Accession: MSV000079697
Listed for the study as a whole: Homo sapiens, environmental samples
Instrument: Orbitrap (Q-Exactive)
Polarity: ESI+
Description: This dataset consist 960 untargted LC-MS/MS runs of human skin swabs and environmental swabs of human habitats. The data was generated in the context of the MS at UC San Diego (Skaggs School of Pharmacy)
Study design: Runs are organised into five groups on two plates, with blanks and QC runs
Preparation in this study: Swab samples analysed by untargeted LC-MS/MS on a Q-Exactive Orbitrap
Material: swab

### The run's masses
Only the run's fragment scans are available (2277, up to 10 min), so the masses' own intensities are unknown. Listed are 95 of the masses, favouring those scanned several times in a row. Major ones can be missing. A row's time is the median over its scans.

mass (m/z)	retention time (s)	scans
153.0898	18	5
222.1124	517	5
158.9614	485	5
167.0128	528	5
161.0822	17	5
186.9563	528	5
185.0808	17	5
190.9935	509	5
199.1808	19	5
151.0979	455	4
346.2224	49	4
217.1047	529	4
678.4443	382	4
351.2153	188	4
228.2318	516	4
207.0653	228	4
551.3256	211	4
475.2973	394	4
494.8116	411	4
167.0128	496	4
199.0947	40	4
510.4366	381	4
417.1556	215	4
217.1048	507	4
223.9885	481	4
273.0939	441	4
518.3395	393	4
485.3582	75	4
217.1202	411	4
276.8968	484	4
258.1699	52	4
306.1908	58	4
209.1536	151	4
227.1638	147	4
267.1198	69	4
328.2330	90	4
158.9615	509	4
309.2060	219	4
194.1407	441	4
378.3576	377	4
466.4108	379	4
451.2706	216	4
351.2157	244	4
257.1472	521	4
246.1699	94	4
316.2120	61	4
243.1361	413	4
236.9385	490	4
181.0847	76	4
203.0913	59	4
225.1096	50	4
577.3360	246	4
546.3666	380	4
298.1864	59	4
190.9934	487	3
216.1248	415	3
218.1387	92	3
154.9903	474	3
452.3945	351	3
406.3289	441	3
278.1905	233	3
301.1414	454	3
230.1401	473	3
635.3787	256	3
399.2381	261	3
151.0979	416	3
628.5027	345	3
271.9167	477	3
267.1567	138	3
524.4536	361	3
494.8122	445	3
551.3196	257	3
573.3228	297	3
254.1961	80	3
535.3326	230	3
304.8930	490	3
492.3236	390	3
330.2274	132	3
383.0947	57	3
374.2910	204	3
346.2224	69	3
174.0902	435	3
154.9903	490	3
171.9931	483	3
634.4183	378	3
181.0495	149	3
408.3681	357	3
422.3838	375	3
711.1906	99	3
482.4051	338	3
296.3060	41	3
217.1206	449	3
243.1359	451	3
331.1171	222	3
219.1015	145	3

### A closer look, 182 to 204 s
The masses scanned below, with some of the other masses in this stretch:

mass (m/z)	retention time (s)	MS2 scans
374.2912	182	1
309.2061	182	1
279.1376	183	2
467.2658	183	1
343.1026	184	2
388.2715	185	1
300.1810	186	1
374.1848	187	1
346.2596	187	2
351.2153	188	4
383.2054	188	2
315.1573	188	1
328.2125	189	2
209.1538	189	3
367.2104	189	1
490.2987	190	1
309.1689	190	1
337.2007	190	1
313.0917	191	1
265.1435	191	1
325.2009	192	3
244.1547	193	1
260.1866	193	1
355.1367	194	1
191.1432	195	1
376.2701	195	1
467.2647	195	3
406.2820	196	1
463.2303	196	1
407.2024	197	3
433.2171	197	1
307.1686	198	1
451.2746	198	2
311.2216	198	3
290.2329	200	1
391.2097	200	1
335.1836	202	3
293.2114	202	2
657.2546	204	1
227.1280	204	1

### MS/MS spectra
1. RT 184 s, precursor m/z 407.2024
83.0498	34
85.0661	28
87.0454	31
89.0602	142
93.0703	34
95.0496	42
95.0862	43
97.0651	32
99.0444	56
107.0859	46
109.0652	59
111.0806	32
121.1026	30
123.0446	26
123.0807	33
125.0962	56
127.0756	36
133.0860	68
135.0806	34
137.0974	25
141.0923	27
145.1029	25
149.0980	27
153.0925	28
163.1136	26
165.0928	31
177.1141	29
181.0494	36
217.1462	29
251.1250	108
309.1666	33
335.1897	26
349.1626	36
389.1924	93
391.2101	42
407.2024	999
C20H32NaO7+; most likely C20H32O7 as [M+Na]+. No structure assigned. (p = 0.88).
Peak assignments: m/z 407.2024 C20H32NaO7+ (precursor); m/z 389.1924 C20H30NaO6+ (loss of H2O); m/z 349.1626 C17H26NaO6+ (loss of C3H6O); m/z 309.1666 C15H26NaO5+ (loss of C5H6O2); m/z 251.1250 C12H20NaO4+ (loss of C8H12O3); m/z 181.0494 C9H9O4+; m/z 135.0806 C9H11O+; m/z 133.0860 C6H13O3+; m/z 127.0756 C7H11O2+; m/z 123.0446 C7H7O2+; m/z 111.0806 C7H11O+; m/z 109.0652 C7H9O+; m/z 107.0859 C8H11+; m/z 99.0444 C5H7O2+; m/z 97.0651 C6H9O+; m/z 95.0862 C7H11+; m/z 95.0496 C6H7O+; m/z 93.0703 C7H9+; m/z 89.0602 C4H9O2+; m/z 83.0498 C5H7O+

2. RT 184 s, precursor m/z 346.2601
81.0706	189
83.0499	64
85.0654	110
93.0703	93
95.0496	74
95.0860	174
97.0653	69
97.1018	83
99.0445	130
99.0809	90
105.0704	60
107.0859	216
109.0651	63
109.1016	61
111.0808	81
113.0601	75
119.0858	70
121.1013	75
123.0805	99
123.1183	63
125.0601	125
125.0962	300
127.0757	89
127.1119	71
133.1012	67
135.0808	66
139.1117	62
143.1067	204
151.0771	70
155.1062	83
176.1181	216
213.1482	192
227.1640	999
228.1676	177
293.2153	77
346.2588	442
Ion formula probably C18H36NO5+. This scan alone may not settle the call. (p = 0.54).
Peak assignments: m/z 346.2588 C18H36NO5+ (precursor); m/z 227.1640 C13H23O3+ (loss of C5H13NO2); m/z 213.1482 C12H21O3+ (loss of C6H15NO2); m/z 155.1062 C9H15O2+ (loss of C9H21NO3); m/z 143.1067 C8H15O2+; m/z 139.1117 C9H15O+; m/z 135.0808 C9H11O+; m/z 133.1012 C10H13+; m/z 127.1119 C8H15O+; m/z 127.0757 C7H11O2+; m/z 125.0601 C7H9O2+; m/z 121.1013 C9H13+; m/z 119.0858 C9H11+; m/z 113.0601 C6H9O2+; m/z 111.0808 C7H11O+; m/z 109.1016 C8H13+; m/z 109.0651 C7H9O+; m/z 107.0859 C8H11+; m/z 105.0704 C8H9+; m/z 99.0809 C6H11O+; m/z 99.0445 C5H7O2+; m/z 97.1018 C7H13+; m/z 97.0653 C6H9O+; m/z 95.0860 C7H11+; m/z 95.0496 C6H7O+; m/z 93.0703 C7H9+; m/z 85.0654 C5H9O+; m/z 83.0499 C5H7O+; m/z 81.0706 C6H9+

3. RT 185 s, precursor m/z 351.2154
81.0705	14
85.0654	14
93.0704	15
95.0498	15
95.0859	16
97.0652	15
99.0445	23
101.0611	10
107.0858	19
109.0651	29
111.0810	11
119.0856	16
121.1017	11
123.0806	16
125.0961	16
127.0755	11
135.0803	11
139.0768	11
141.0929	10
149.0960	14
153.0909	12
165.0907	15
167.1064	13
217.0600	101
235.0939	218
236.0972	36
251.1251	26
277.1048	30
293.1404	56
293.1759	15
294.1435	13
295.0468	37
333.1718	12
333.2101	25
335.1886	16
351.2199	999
Fragments with one fitting formula: 127.0755 C7H11O2+, 121.1017 C9H13+, 119.0856 C9H11+, 111.0810 C7H11O+, 109.0651 C7H9O+, 107.0858 C8H11+, 99.0445 C5H7O2+, 97.0652 C6H9O+, 95.0859 C7H11+, 95.0498 C6H7O+, 93.0704 C7H9+, 85.0654 C5H9O+, 81.0705 C6H9+.

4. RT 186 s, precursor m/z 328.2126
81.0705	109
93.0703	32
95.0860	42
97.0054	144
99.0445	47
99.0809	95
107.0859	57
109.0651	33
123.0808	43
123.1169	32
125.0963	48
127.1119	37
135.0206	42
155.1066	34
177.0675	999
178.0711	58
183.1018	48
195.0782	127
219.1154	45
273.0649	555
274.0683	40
Ion formula probably C17H30NO5+. This scan alone may not settle the call. Much of the strong signal is not assigned to this ion.

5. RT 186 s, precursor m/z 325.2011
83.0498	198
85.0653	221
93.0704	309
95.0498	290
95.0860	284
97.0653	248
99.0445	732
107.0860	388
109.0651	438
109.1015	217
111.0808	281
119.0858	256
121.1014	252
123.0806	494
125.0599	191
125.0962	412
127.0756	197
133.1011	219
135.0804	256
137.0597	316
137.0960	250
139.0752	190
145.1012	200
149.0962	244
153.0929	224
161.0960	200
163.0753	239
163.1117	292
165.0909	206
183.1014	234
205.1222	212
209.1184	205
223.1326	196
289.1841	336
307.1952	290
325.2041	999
Ranked ion formulas (unconfirmed): C18H29O5+, score 0.76. Under C18H29O5+: fragment formulas: 223.1326 C13H19O3+, 209.1184 C12H17O3+, 205.1222 C13H17O2+, 183.1014 C10H15O3+, 165.0909 C10H13O2+, 163.1117 C11H15O+, 163.0753 C10H11O2+, 161.0960 C11H13O+, 149.0962 C10H13O+, 145.1012 C11H13+, 139.0752 C8H11O2+, 137.0960 C9H13O+, 137.0597 C8H9O2+, 135.0804 C9H11O+, 133.1011 C10H13+, 127.0756 C7H11O2+, 125.0599 C7H9O2+, 121.1014 C9H13+, 119.0858 C9H11+, 111.0808 C7H11O+, 109.1015 C8H13+, 109.0651 C7H9O+, 107.0860 C8H11+, 99.0445 C5H7O2+, 97.0653 C6H9O+, 95.0860 C7H11+, 95.0498 C6H7O+, 93.0704 C7H9+, 85.0653 C5H9O+, 83.0498 C5H7O+. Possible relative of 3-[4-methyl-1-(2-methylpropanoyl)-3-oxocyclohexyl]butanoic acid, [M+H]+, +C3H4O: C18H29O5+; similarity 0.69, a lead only.

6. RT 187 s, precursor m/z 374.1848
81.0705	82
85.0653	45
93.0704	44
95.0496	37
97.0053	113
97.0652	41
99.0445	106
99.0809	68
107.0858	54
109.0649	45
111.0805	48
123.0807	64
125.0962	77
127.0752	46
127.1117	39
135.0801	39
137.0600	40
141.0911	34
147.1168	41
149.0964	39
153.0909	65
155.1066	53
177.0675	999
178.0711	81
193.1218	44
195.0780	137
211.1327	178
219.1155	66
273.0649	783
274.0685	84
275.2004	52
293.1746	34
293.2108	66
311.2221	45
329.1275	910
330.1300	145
Precursor loses C2H7N to 329.1275. Fragments with one fitting formula: 107.0858 C8H11+, 99.0809 C6H11O+, 99.0445 C5H7O2+, 81.0705 C6H9+.

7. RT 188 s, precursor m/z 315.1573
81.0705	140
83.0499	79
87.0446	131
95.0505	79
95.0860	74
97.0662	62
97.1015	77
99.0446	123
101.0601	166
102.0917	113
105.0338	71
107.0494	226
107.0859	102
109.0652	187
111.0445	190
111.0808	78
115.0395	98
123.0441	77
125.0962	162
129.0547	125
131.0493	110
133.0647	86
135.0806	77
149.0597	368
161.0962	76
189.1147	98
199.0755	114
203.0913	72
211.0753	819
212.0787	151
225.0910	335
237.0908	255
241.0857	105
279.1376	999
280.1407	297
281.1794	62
Precursor loses 2 H2O to 279.1376. Fragments with one fitting formula: 135.0806 C9H11O+, 129.0547 C6H9O3+, 123.0441 C7H7O2+, 115.0395 C5H7O3+, 111.0808 C7H11O+, 111.0445 C6H7O2+, 109.0652 C7H9O+, 107.0859 C8H11+, 107.0494 C7H7O+, 102.0917 C5H12NO+, 101.0601 C5H9O2+, 99.0446 C5H7O2+, 97.1015 C7H13+, 95.0860 C7H11+, 87.0446 C4H7O2+, 83.0499 C5H7O+, 81.0705 C6H9+.

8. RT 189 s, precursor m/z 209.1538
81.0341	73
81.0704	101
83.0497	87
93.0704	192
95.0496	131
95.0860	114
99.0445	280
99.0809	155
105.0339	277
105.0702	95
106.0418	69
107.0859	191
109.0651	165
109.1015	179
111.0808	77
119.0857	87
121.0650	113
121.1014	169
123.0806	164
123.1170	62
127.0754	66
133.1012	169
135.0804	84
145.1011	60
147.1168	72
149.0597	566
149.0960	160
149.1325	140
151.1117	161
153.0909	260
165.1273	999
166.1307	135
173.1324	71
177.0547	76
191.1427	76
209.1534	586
C13H21O2+; most likely C13H20O2 as [M+H]+. No structure assigned. (p = 0.86).
Peak assignments: m/z 209.1534 C13H21O2+ (precursor); m/z 191.1427 C13H19O+ (loss of H2O); m/z 173.1324 C13H17+ (loss of 2 H2O); m/z 165.1273 C11H17O+ (loss of C2H4O); m/z 153.0909 C9H13O2+ (loss of C4H8); m/z 151.1117 C10H15O+ (loss of C3H6O); m/z 149.1325 C11H17+ (loss of C2H4O2); m/z 149.0960 C10H13O+ (loss of C3H8O); m/z 147.1168 C11H15+ (loss of C2H6O2); m/z 145.1011 C11H13+; m/z 135.0804 C9H11O+ (loss of C4H10O); m/z 133.1012 C10H13+ (loss of C3H8O2); m/z 127.0754 C7H11O2+ (loss of C6H10); m/z 123.1170 C9H15+ (loss of C4H6O2); m/z 121.1014 C9H13+ (loss of C4H8O2); m/z 121.0650 C8H9O+ (loss of C5H12O); m/z 119.0857 C9H11+ (loss of C4H10O2); m/z 111.0808 C7H11O+ (loss of C6H10O); m/z 109.1015 C8H13+ (loss of C5H8O2); m/z 109.0651 C7H9O+ (loss of C6H12O); m/z 107.0859 C8H11+ (loss of C5H10O2); m/z 105.0702 C8H9+ (loss of C5H12O2); m/z 105.0339 C7H5O+; m/z 99.0809 C6H11O+ (loss of C7H10O); m/z 99.0445 C5H7O2+ (loss of C8H14); m/z 95.0860 C7H11+ (loss of C6H10O2); m/z 95.0496 C6H7O+ (loss of C7H14O); m/z 93.0704 C7H9+ (loss of C6H12O2); m/z 83.0497 C5H7O+ (loss of C8H14O); m/z 81.0704 C6H9+ (loss of C7H12O2); m/z 81.0341 C5H5O+ (loss of C8H16O)

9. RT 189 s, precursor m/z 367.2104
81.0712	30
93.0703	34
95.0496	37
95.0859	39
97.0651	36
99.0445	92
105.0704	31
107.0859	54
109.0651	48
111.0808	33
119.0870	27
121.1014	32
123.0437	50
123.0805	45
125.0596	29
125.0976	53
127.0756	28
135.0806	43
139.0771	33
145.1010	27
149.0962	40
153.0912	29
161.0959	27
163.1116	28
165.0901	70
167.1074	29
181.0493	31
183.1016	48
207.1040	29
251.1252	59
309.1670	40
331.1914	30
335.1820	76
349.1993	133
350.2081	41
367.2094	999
Fragments with one fitting formula: 167.1074 C10H15O2+, 149.0962 C10H13O+, 145.1010 C11H13+, 135.0806 C9H11O+, 127.0756 C7H11O2+, 121.1014 C9H13+, 111.0808 C7H11O+, 109.0651 C7H9O+, 107.0859 C8H11+, 105.0704 C8H9+, 99.0445 C5H7O2+, 97.0651 C6H9O+, 95.0859 C7H11+, 95.0496 C6H7O+, 93.0703 C7H9+.

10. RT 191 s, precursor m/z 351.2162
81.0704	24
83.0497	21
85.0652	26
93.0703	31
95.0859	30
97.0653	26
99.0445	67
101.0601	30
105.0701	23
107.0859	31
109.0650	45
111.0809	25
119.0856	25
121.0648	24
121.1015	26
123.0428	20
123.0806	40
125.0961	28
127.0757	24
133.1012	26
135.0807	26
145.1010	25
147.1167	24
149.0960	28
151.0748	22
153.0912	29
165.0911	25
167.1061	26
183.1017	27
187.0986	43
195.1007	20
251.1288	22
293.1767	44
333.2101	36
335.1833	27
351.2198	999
Fragments with one fitting formula: 147.1167 C11H15+, 145.1010 C11H13+, 135.0807 C9H11O+, 133.1012 C10H13+, 127.0757 C7H11O2+, 121.1015 C9H13+, 121.0648 C8H9O+, 119.0856 C9H11+, 111.0809 C7H11O+, 109.0650 C7H9O+, 107.0859 C8H11+, 105.0701 C8H9+, 101.0601 C5H9O2+, 99.0445 C5H7O2+, 97.0653 C6H9O+, 95.0859 C7H11+, 93.0703 C7H9+, 85.0652 C5H9O+, 83.0497 C5H7O+, 81.0704 C6H9+.

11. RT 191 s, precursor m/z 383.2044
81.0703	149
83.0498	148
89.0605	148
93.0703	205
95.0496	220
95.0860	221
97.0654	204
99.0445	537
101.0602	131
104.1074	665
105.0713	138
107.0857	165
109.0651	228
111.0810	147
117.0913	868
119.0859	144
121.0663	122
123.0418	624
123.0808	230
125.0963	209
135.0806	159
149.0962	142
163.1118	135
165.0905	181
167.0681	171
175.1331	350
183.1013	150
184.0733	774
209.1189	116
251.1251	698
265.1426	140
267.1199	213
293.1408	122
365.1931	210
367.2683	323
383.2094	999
Fragments with one fitting formula: 149.0962 C10H13O+, 135.0806 C9H11O+, 119.0859 C9H11+, 117.0913 C6H13O2+, 111.0810 C7H11O+, 109.0651 C7H9O+, 107.0857 C8H11+, 104.1074 C5H14NO+, 101.0602 C5H9O2+, 99.0445 C5H7O2+, 97.0654 C6H9O+, 95.0860 C7H11+, 95.0496 C6H7O+, 93.0703 C7H9+, 89.0605 C4H9O2+, 83.0498 C5H7O+, 81.0703 C6H9+. Commonly read as 104.1074 (choline), 89.0605 (polyethylene glycol unit), though other structures fit.

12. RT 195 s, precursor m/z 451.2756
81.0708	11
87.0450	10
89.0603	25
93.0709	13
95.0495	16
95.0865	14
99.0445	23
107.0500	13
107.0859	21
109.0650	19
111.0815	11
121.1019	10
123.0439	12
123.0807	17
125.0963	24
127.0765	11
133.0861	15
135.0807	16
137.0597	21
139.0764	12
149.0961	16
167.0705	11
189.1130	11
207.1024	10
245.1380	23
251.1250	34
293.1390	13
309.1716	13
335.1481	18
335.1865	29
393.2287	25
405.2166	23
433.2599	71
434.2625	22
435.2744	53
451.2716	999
Fragments with one fitting formula: 135.0807 C9H11O+, 133.0861 C6H13O3+, 121.1019 C9H13+, 109.0650 C7H9O+, 107.0859 C8H11+, 107.0500 C7H7O+, 99.0445 C5H7O2+, 95.0495 C6H7O+, 89.0603 C4H9O2+. Commonly read as 133.0861 (polyethylene glycol unit), 89.0603 (polyethylene glycol unit), though other structures fit.

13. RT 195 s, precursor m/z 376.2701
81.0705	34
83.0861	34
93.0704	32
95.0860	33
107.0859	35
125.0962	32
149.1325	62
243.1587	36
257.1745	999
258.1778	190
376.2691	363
Ion formula probably C19H38NO6+. (p = 0.56).
Peak assignments: m/z 376.2691 C19H38NO6+ (precursor); m/z 257.1745 C14H25O4+ (loss of C5H13NO2); m/z 149.1325 C11H17+

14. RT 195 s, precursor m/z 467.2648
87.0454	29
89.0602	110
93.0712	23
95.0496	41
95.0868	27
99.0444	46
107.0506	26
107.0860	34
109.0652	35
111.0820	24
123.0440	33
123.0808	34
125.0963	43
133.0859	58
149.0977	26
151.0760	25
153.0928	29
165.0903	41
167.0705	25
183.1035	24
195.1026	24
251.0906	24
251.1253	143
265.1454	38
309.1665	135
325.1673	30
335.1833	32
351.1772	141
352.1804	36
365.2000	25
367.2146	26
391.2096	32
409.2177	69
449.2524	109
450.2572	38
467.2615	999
Fragments with one fitting formula: 151.0760 C9H11O2+, 109.0652 C7H9O+, 107.0860 C8H11+, 99.0444 C5H7O2+, 95.0496 C6H7O+, 89.0602 C4H9O2+. Commonly read as 89.0602 (polyethylene glycol unit), though other structures fit.

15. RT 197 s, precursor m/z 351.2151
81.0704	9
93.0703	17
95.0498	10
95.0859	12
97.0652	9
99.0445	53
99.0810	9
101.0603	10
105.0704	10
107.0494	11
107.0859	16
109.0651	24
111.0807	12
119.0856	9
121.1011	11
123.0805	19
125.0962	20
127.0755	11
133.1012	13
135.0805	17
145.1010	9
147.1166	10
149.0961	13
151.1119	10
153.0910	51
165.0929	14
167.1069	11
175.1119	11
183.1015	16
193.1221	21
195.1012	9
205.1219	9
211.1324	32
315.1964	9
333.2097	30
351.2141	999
Fragments with one fitting formula: 151.1119 C10H15O+, 147.1166 C11H15+, 145.1010 C11H13+, 133.1012 C10H13+, 127.0755 C7H11O2+, 121.1011 C9H13+, 119.0856 C9H11+, 111.0807 C7H11O+, 109.0651 C7H9O+, 107.0859 C8H11+, 107.0494 C7H7O+, 105.0704 C8H9+, 101.0603 C5H9O2+, 99.0810 C6H11O+, 99.0445 C5H7O2+, 97.0652 C6H9O+, 95.0859 C7H11+, 95.0498 C6H7O+, 93.0703 C7H9+, 81.0704 C6H9+. Ranked ion formulas (unconfirmed): C20H31O5+, score 0.38. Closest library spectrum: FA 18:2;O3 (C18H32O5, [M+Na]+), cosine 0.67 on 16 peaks; too weak to name it.

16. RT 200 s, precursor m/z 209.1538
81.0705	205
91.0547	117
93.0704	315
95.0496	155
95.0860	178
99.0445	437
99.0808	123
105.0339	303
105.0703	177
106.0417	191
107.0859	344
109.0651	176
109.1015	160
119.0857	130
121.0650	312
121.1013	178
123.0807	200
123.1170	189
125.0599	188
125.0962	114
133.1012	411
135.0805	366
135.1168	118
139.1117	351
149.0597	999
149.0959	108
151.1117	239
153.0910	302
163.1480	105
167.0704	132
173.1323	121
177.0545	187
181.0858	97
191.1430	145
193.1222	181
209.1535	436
C13H21O2+; most likely C13H20O2 as [M+H]+. No structure assigned. (p = 0.86).
Peak assignments: m/z 209.1535 C13H21O2+ (precursor); m/z 193.1222 C12H17O2+ (loss of CH4); m/z 191.1430 C13H19O+ (loss of H2O); m/z 173.1323 C13H17+ (loss of 2 H2O); m/z 163.1480 C12H19+ (loss of CH2O2); m/z 153.0910 C9H13O2+ (loss of C4H8); m/z 151.1117 C10H15O+ (loss of C3H6O); m/z 149.0959 C10H13O+ (loss of C3H8O); m/z 139.1117 C9H15O+ (loss of C4H6O); m/z 135.1168 C10H15+ (loss of C3H6O2); m/z 135.0805 C9H11O+ (loss of C4H10O); m/z 133.1012 C10H13+ (loss of C3H8O2); m/z 125.0599 C7H9O2+ (loss of C6H12); m/z 123.1170 C9H15+ (loss of C4H6O2); m/z 121.1013 C9H13+ (loss of C4H8O2); m/z 121.0650 C8H9O+ (loss of C5H12O); m/z 119.0857 C9H11+ (loss of C4H10O2); m/z 109.1015 C8H13+ (loss of C5H8O2); m/z 109.0651 C7H9O+ (loss of C6H12O); m/z 107.0859 C8H11+ (loss of C5H10O2); m/z 106.0417 C7H6O+•; m/z 105.0703 C8H9+ (loss of C5H12O2); m/z 105.0339 C7H5O+; m/z 99.0808 C6H11O+ (loss of C7H10O); m/z 99.0445 C5H7O2+ (loss of C8H14); m/z 95.0860 C7H11+ (loss of C6H10O2); m/z 95.0496 C6H7O+ (loss of C7H14O); m/z 93.0704 C7H9+ (loss of C6H12O2); m/z 91.0547 C7H7+ (loss of C6H14O2); m/z 81.0705 C6H9+ (loss of C7H12O2)

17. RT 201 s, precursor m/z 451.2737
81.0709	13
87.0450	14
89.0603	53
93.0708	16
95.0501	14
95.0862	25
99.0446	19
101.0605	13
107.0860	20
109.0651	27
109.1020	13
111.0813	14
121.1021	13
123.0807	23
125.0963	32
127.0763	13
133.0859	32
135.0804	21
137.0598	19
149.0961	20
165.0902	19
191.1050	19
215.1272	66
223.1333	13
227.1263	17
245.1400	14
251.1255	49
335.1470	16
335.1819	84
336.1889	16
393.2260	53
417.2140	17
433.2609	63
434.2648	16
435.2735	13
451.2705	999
Fragments with one fitting formula: 127.0763 C7H11O2+, 121.1021 C9H13+, 111.0813 C7H11O+, 109.1020 C8H13+, 109.0651 C7H9O+, 107.0860 C8H11+, 101.0605 C5H9O2+, 99.0446 C5H7O2+, 95.0862 C7H11+, 95.0501 C6H7O+, 93.0708 C7H9+, 89.0603 C4H9O2+. Commonly read as 89.0603 (polyethylene glycol unit), though other structures fit.

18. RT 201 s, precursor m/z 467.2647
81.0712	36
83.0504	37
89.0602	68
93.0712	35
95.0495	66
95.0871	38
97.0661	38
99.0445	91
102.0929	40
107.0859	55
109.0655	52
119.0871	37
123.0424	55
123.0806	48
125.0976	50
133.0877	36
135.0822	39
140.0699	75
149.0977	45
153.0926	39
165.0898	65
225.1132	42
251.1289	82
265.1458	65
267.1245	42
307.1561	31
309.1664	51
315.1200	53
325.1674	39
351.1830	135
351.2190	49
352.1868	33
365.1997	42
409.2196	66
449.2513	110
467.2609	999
Fragments with one fitting formula: 109.0655 C7H9O+, 107.0859 C8H11+, 99.0445 C5H7O2+, 95.0495 C6H7O+, 89.0602 C4H9O2+. Commonly read as 89.0602 (polyethylene glycol unit), though other structures fit.

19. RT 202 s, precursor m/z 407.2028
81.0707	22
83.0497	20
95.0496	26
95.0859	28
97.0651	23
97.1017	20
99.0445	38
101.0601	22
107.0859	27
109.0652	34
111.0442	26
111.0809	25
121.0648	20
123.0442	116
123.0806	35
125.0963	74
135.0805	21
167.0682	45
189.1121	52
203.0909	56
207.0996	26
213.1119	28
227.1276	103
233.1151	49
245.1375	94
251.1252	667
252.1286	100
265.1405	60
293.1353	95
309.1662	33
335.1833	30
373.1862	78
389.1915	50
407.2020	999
Fragments with one fitting formula: 123.0442 C7H7O2+, 109.0652 C7H9O+, 99.0445 C5H7O2+. Ranked ion formulas (unconfirmed): C20H32NaO7+, score 0.14.

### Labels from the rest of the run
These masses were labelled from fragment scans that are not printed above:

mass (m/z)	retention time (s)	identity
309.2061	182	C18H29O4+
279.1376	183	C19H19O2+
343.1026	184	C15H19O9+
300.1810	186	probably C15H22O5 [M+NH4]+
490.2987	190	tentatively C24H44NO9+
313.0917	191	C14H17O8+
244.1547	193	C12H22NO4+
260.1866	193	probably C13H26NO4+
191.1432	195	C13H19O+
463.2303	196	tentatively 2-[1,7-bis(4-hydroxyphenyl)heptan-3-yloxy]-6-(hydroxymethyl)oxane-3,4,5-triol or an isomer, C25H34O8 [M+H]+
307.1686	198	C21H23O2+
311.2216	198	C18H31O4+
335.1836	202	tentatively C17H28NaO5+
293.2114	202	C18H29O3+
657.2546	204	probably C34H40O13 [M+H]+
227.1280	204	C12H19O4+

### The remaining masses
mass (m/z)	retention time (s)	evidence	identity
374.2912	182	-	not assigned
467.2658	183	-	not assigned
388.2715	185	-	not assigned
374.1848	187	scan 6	not assigned
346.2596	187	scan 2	tentatively C18H36NO5+
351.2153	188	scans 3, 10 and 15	not assigned
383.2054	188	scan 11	not assigned
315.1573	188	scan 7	not assigned
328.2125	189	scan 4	tentatively C17H30NO5+ (the spectrum may be mixed)
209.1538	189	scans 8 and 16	probably C13H20O2 [M+H]+
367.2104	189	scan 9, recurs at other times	not assigned (perhaps background, or a peak's tail)
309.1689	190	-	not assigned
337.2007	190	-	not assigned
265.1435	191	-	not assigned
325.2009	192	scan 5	not assigned
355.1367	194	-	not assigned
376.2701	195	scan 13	tentatively C19H38NO6+
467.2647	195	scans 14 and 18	not assigned
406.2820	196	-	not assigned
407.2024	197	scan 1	probably C20H32O7 [M+Na]+
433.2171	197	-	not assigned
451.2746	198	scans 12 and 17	not assigned
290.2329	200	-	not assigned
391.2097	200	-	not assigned